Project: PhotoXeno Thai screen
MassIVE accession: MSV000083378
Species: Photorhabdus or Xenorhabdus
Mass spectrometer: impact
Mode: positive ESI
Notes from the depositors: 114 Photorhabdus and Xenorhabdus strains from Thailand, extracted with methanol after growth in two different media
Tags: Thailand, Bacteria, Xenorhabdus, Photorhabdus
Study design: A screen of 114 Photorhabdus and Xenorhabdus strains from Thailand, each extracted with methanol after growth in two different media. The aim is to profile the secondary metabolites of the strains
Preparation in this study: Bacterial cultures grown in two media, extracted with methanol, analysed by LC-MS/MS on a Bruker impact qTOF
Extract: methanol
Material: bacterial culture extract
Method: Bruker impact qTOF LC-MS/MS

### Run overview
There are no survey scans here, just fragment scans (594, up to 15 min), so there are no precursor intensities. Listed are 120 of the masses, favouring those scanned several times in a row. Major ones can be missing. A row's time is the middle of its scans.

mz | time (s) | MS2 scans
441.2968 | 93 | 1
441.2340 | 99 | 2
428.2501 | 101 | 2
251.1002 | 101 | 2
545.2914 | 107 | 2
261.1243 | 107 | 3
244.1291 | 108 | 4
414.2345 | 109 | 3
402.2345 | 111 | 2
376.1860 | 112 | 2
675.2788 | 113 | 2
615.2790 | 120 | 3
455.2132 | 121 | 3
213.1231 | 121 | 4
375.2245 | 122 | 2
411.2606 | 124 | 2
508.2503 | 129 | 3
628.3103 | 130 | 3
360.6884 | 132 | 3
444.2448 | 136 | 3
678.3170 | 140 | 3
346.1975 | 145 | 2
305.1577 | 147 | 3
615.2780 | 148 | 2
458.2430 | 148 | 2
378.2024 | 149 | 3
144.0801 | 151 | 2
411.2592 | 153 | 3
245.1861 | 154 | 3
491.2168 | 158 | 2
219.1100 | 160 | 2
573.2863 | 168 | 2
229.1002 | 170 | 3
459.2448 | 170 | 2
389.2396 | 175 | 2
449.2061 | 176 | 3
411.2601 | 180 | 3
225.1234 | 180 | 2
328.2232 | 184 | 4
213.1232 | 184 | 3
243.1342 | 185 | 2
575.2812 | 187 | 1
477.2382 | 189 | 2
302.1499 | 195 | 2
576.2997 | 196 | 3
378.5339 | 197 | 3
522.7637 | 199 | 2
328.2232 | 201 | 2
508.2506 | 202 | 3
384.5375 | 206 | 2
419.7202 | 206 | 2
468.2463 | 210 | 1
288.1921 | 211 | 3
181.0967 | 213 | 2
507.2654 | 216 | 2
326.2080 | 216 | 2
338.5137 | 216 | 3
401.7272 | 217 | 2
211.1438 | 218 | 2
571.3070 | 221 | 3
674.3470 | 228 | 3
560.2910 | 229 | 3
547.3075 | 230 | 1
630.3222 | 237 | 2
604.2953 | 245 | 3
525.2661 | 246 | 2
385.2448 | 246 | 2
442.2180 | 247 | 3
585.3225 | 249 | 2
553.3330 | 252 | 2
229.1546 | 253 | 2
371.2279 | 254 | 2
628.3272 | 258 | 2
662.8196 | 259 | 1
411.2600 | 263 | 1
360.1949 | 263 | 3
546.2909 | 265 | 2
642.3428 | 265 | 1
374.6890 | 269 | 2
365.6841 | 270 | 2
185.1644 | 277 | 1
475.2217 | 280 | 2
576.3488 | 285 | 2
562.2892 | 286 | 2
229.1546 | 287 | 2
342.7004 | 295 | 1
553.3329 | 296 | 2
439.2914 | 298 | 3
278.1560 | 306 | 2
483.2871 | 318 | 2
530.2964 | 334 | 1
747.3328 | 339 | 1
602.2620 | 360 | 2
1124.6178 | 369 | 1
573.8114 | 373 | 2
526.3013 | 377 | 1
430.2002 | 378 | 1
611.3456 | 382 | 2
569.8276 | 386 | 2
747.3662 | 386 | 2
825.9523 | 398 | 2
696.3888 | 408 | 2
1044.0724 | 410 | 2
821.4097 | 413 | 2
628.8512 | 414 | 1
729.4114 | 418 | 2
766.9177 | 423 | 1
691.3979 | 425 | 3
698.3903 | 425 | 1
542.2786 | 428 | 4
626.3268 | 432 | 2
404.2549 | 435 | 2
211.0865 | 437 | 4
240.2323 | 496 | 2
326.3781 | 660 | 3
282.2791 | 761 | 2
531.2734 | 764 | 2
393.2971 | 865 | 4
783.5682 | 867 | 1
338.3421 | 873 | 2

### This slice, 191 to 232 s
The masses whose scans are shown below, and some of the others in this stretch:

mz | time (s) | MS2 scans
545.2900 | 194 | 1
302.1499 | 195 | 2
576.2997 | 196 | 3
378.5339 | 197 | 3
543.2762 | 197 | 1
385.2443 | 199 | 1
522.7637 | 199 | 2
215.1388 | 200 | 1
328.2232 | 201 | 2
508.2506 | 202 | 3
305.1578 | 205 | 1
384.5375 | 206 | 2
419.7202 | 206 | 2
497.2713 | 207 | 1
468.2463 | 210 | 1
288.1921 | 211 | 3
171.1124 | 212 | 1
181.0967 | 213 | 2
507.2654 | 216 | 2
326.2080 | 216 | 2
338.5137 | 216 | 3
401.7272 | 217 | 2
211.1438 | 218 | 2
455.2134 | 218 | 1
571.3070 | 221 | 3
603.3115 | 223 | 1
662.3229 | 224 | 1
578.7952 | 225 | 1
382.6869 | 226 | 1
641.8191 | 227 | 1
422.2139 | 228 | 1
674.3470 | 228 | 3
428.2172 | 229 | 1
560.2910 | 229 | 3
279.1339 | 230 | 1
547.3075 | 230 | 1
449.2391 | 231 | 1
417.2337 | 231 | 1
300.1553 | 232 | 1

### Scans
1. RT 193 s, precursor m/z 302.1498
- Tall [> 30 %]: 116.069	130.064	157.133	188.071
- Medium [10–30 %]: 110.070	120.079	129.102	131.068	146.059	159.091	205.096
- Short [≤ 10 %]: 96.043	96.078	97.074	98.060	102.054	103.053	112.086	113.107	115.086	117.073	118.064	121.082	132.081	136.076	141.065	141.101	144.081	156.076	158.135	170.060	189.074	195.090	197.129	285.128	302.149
By mass alone: 116.069 C5H10NO2+, 102.054 C4H8NO2+. Candidate ion formulas, none certain: C16H20N3O3+, score 0.08. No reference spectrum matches.

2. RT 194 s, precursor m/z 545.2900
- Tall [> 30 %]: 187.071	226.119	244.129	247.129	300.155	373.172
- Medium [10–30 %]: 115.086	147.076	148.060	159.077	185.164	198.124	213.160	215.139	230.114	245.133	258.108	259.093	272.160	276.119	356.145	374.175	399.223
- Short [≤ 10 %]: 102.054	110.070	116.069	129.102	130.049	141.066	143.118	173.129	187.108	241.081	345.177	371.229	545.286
By mass alone: 116.069 C5H10NO2+, 115.086 C5H11N2O+, 102.054 C4H8NO2+. No confident formula. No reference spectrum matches.

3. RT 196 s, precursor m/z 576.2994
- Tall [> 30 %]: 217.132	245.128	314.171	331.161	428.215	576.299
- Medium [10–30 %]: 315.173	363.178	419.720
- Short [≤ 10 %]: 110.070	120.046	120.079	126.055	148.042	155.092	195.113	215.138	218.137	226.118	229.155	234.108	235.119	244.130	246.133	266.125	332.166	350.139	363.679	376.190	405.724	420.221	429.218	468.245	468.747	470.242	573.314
Best ion formula, uncertain: C28H42N5O8+. This scan alone may not settle the call.
Assigned peaks: m/z 110.070 C5H8N3+; m/z 126.055 C6H8NO2+; m/z 155.092 C6H11N4O+; m/z 195.113 C10H15N2O2+; m/z 217.132 C13H17N2O+; m/z 226.118 C10H16N3O3+; m/z 376.190 C17H30NO8+; m/z 576.299 C28H42N5O8+ precursor

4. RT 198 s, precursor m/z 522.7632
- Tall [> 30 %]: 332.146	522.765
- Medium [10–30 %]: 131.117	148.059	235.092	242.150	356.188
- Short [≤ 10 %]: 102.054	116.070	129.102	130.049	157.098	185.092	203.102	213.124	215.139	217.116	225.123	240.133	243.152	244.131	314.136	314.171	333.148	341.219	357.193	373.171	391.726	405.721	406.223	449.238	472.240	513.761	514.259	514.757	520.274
By mass alone: 116.070 C5H10NO2+, 102.054 C4H8NO2+. No confident formula. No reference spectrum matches.

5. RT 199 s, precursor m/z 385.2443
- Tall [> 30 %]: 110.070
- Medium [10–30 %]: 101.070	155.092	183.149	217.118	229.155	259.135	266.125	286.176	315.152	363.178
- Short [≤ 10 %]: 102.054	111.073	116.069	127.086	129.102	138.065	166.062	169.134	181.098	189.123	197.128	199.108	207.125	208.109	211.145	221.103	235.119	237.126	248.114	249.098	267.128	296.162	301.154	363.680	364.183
Ion C18H33N4O5+, likely [M+H]+ of C18H32N4O5; structure open.
Assigned peaks: m/z 101.070 C4H9N2O+; m/z 102.054 C4H8NO2+; m/z 110.070 C5H8N3+; m/z 127.086 C6H11N2O+; m/z 155.092 C6H11N4O+; m/z 189.123 C8H17N2O3+; m/z 197.128 C10H17N2O2+; m/z 217.118 C9H17N2O4+; m/z 286.176 C13H24N3O4+ loss of C5H9NO

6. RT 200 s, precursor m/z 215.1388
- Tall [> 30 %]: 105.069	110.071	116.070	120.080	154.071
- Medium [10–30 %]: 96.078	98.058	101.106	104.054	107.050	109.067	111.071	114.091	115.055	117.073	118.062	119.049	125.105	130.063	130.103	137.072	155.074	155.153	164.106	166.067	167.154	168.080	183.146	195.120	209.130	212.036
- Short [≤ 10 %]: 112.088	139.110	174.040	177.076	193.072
By mass alone: 155.153 C9H19N2+, 116.070 C5H10NO2+, 101.106 C5H13N2+. Candidate ion formulas, none certain: C10H19N2O3+, score 0.21. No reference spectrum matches.

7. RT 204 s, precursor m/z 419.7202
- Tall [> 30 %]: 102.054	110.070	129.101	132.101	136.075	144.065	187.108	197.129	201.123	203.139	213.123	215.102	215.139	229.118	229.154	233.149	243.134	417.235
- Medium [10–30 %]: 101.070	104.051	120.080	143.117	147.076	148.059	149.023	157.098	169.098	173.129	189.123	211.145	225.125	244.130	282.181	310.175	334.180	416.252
By mass alone: 102.054 C4H8NO2+, 101.070 C4H9N2O+. No confident formula. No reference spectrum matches.

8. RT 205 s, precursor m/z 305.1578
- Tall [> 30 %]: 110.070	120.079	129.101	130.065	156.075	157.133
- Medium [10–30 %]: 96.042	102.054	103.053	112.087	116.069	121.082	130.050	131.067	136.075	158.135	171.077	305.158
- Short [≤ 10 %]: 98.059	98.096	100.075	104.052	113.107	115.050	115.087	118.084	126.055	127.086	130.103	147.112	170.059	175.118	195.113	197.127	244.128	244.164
By mass alone: 118.084 C5H12NO2+, 116.069 C5H10NO2+, 115.087 C5H11N2O+, 113.107 C6H13N2+, 102.054 C4H8NO2+, 98.096 C6H12N+. Candidate ion formulas, none certain: C15H21N4O3+, score 0.21. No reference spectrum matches.

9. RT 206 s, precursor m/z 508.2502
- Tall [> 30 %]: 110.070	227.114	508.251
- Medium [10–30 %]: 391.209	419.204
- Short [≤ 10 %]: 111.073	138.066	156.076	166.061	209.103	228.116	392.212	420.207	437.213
Ion C22H34N7O7+, likely [M+H]+ of C22H33N7O7; structure open. This scan alone may not settle the call.
Chance of each structure for C22H33N7O7 [M+H]+: CCC(C)C(NC(=O)CNC(=O)C1CCC(=O)N1)C(=O)NC(Cc1cnc[nH]1)C(=O)NC(C)C(=O)O (in silico), p=0.15; not listed, p=0.85
Assigned peaks: m/z 110.070 C5H8N3+; m/z 209.103 C9H13N4O2+; m/z 391.209 C18H27N6O4+; m/z 419.204 C19H27N6O5+ loss of C3H7NO2; m/z 508.251 C22H34N7O7+ precursor

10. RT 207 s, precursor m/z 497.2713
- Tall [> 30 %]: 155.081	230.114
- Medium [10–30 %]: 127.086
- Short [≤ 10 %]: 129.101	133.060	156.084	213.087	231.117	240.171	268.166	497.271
Tentatively CCC(C)C(NC(=O)C1CCCN1C(=O)CN)C(=O)N1CCCC1C(=O)NC(CC(N)=O)C(=O)O or a related isomer (C22H36N6O7, [M+H]+). Likely class: Polypeptides.
Assigned peaks: m/z 127.086 C6H11N2O+; m/z 133.060 C4H9N2O3+; m/z 155.081 C7H11N2O2+; m/z 497.271 C22H37N6O7+ precursor

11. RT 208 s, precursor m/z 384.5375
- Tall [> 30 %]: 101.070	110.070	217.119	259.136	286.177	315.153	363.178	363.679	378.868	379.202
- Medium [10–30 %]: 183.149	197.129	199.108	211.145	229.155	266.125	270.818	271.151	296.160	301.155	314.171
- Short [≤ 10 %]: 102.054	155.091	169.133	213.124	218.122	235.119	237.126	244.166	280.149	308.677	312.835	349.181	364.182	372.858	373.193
By mass alone: 102.054 C4H8NO2+, 101.070 C4H9N2O+. No confident formula. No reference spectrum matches.

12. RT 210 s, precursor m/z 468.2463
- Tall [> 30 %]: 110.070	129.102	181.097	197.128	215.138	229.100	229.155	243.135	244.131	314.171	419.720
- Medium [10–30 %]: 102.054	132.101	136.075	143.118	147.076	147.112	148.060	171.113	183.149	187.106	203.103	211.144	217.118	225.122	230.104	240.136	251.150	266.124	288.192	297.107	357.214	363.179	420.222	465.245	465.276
By mass alone: 102.054 C4H8NO2+. Candidate ion formulas, none certain: C26H34N3O5+, score 0.14. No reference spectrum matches.

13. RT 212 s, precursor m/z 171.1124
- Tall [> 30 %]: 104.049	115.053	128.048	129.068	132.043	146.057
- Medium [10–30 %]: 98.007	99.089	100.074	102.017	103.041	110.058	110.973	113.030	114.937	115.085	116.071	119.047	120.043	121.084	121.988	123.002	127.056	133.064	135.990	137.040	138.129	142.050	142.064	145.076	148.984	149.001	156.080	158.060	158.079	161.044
By mass alone: 116.071 C5H10NO2+, 115.085 C5H11N2O+. No confident formula. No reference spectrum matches.

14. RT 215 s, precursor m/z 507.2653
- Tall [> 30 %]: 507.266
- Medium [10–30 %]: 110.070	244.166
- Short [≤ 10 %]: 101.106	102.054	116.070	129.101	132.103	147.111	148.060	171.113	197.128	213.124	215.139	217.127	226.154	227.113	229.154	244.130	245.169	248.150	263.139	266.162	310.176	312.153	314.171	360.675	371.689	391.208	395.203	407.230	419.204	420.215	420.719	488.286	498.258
By mass alone: 116.070 C5H10NO2+, 102.054 C4H8NO2+, 101.106 C5H13N2+. No confident formula. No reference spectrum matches.

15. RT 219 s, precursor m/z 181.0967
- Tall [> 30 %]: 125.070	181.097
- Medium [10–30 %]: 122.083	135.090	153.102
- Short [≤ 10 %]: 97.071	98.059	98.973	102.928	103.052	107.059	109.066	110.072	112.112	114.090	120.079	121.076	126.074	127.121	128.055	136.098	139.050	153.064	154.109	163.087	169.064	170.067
The ion is C9H13N2O2+. This scan alone may not settle the call.
Assigned peaks: m/z 98.059 C5H8NO+ loss of C4H5NO; m/z 103.052 C8H7+ loss of CH6N2O2; m/z 107.059 C6H7N2+ loss of C3H6O2; m/z 114.090 C6H12NO+ loss of C3HNO; m/z 121.076 C7H9N2+ loss of C2H4O2; m/z 125.070 C6H9N2O+ loss of C3H4O; m/z 135.090 C8H11N2+ loss of CH2O2; m/z 153.102 C8H13N2O+ loss of CO; m/z 163.087 C9H11N2O+ loss of H2O; m/z 181.097 C9H13N2O2+ precursor

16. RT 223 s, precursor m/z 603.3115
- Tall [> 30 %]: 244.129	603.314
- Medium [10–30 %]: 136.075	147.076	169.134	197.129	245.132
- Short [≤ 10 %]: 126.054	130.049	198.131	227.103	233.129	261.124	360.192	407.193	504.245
Likely CC(C)C(N)C(=O)N1CCCC1C(=O)NC(Cc1ccc(O)cc1)C(=O)N1CCCC1C(=O)NC(CCC(N)=O)C(=O)O or a close isomer (C29H42N6O8, [M+H]+). Likely class: Polypeptides.
Assigned peaks: m/z 136.075 C8H10NO+; m/z 147.076 C5H11N2O3+; m/z 169.134 C9H17N2O+; m/z 197.129 C10H17N2O2+; m/z 504.245 C24H34N5O7+ loss of C5H9NO; m/z 603.314 C29H43N6O8+ precursor

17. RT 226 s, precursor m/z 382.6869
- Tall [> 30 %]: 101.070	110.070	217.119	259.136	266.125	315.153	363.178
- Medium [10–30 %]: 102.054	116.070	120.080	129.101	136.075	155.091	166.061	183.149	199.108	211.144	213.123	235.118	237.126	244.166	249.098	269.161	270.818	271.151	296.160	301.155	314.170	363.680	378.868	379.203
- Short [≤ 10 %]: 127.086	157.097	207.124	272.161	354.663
By mass alone: 116.070 C5H10NO2+, 102.054 C4H8NO2+, 101.070 C4H9N2O+. No confident formula. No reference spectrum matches.

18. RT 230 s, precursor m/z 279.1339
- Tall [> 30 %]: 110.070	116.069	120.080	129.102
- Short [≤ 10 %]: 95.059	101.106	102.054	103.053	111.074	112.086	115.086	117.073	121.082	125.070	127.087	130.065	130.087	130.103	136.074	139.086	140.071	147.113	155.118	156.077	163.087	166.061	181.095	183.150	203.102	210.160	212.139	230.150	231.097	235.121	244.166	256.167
By mass alone: 130.087 C6H12NO2+, 116.069 C5H10NO2+, 102.054 C4H8NO2+. Candidate ion formulas, none certain: C14H19N2O4+, score 0.15. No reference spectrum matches.

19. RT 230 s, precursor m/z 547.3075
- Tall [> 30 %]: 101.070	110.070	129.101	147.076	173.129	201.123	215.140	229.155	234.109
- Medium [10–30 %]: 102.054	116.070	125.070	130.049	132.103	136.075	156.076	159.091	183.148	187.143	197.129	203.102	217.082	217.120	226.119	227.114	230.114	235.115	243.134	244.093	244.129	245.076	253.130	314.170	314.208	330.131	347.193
By mass alone: 116.070 C5H10NO2+, 102.054 C4H8NO2+, 101.070 C4H9N2O+. No confident formula. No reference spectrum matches.

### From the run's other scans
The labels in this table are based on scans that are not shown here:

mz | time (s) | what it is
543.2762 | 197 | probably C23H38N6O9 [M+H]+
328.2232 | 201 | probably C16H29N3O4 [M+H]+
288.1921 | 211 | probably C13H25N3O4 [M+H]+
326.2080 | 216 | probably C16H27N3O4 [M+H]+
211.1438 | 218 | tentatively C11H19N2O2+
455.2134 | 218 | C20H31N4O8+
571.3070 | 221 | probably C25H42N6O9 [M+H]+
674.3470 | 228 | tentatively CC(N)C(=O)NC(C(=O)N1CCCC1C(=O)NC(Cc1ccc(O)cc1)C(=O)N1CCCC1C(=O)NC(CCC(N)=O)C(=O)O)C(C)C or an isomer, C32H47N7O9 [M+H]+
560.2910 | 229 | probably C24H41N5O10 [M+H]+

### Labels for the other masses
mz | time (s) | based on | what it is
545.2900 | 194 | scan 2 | no label
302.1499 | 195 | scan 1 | no label
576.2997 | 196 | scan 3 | tentatively C28H42N5O8+
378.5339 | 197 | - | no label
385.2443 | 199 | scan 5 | probably C18H32N4O5 [M+H]+
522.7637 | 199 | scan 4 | no label
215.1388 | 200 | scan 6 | no label
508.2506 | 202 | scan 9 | probably C22H33N7O7 [M+H]+
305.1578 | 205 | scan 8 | no label
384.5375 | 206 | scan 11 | no label
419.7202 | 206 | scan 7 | no label
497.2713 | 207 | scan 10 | tentatively CCC(C)C(NC(=O)C1CCCN1C(=O)CN)C(=O)N1CCCC1C(=O)NC(CC(N)=O)C(=O)O or an isomer, C22H36N6O7 [M+H]+
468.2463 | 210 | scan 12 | no label
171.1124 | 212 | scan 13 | no label
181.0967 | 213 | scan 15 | probably C9H13N2O2+
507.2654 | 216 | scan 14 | no label
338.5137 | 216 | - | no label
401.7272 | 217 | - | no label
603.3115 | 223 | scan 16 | likely CC(C)C(N)C(=O)N1CCCC1C(=O)NC(Cc1ccc(O)cc1)C(=O)N1CCCC1C(=O)NC(CCC(N)=O)C(=O)O or an isomer, C29H42N6O8 [M+H]+
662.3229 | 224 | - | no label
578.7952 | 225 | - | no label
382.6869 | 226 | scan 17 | no label
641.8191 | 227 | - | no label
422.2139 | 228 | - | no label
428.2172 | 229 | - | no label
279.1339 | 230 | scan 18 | no label
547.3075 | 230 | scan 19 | no label
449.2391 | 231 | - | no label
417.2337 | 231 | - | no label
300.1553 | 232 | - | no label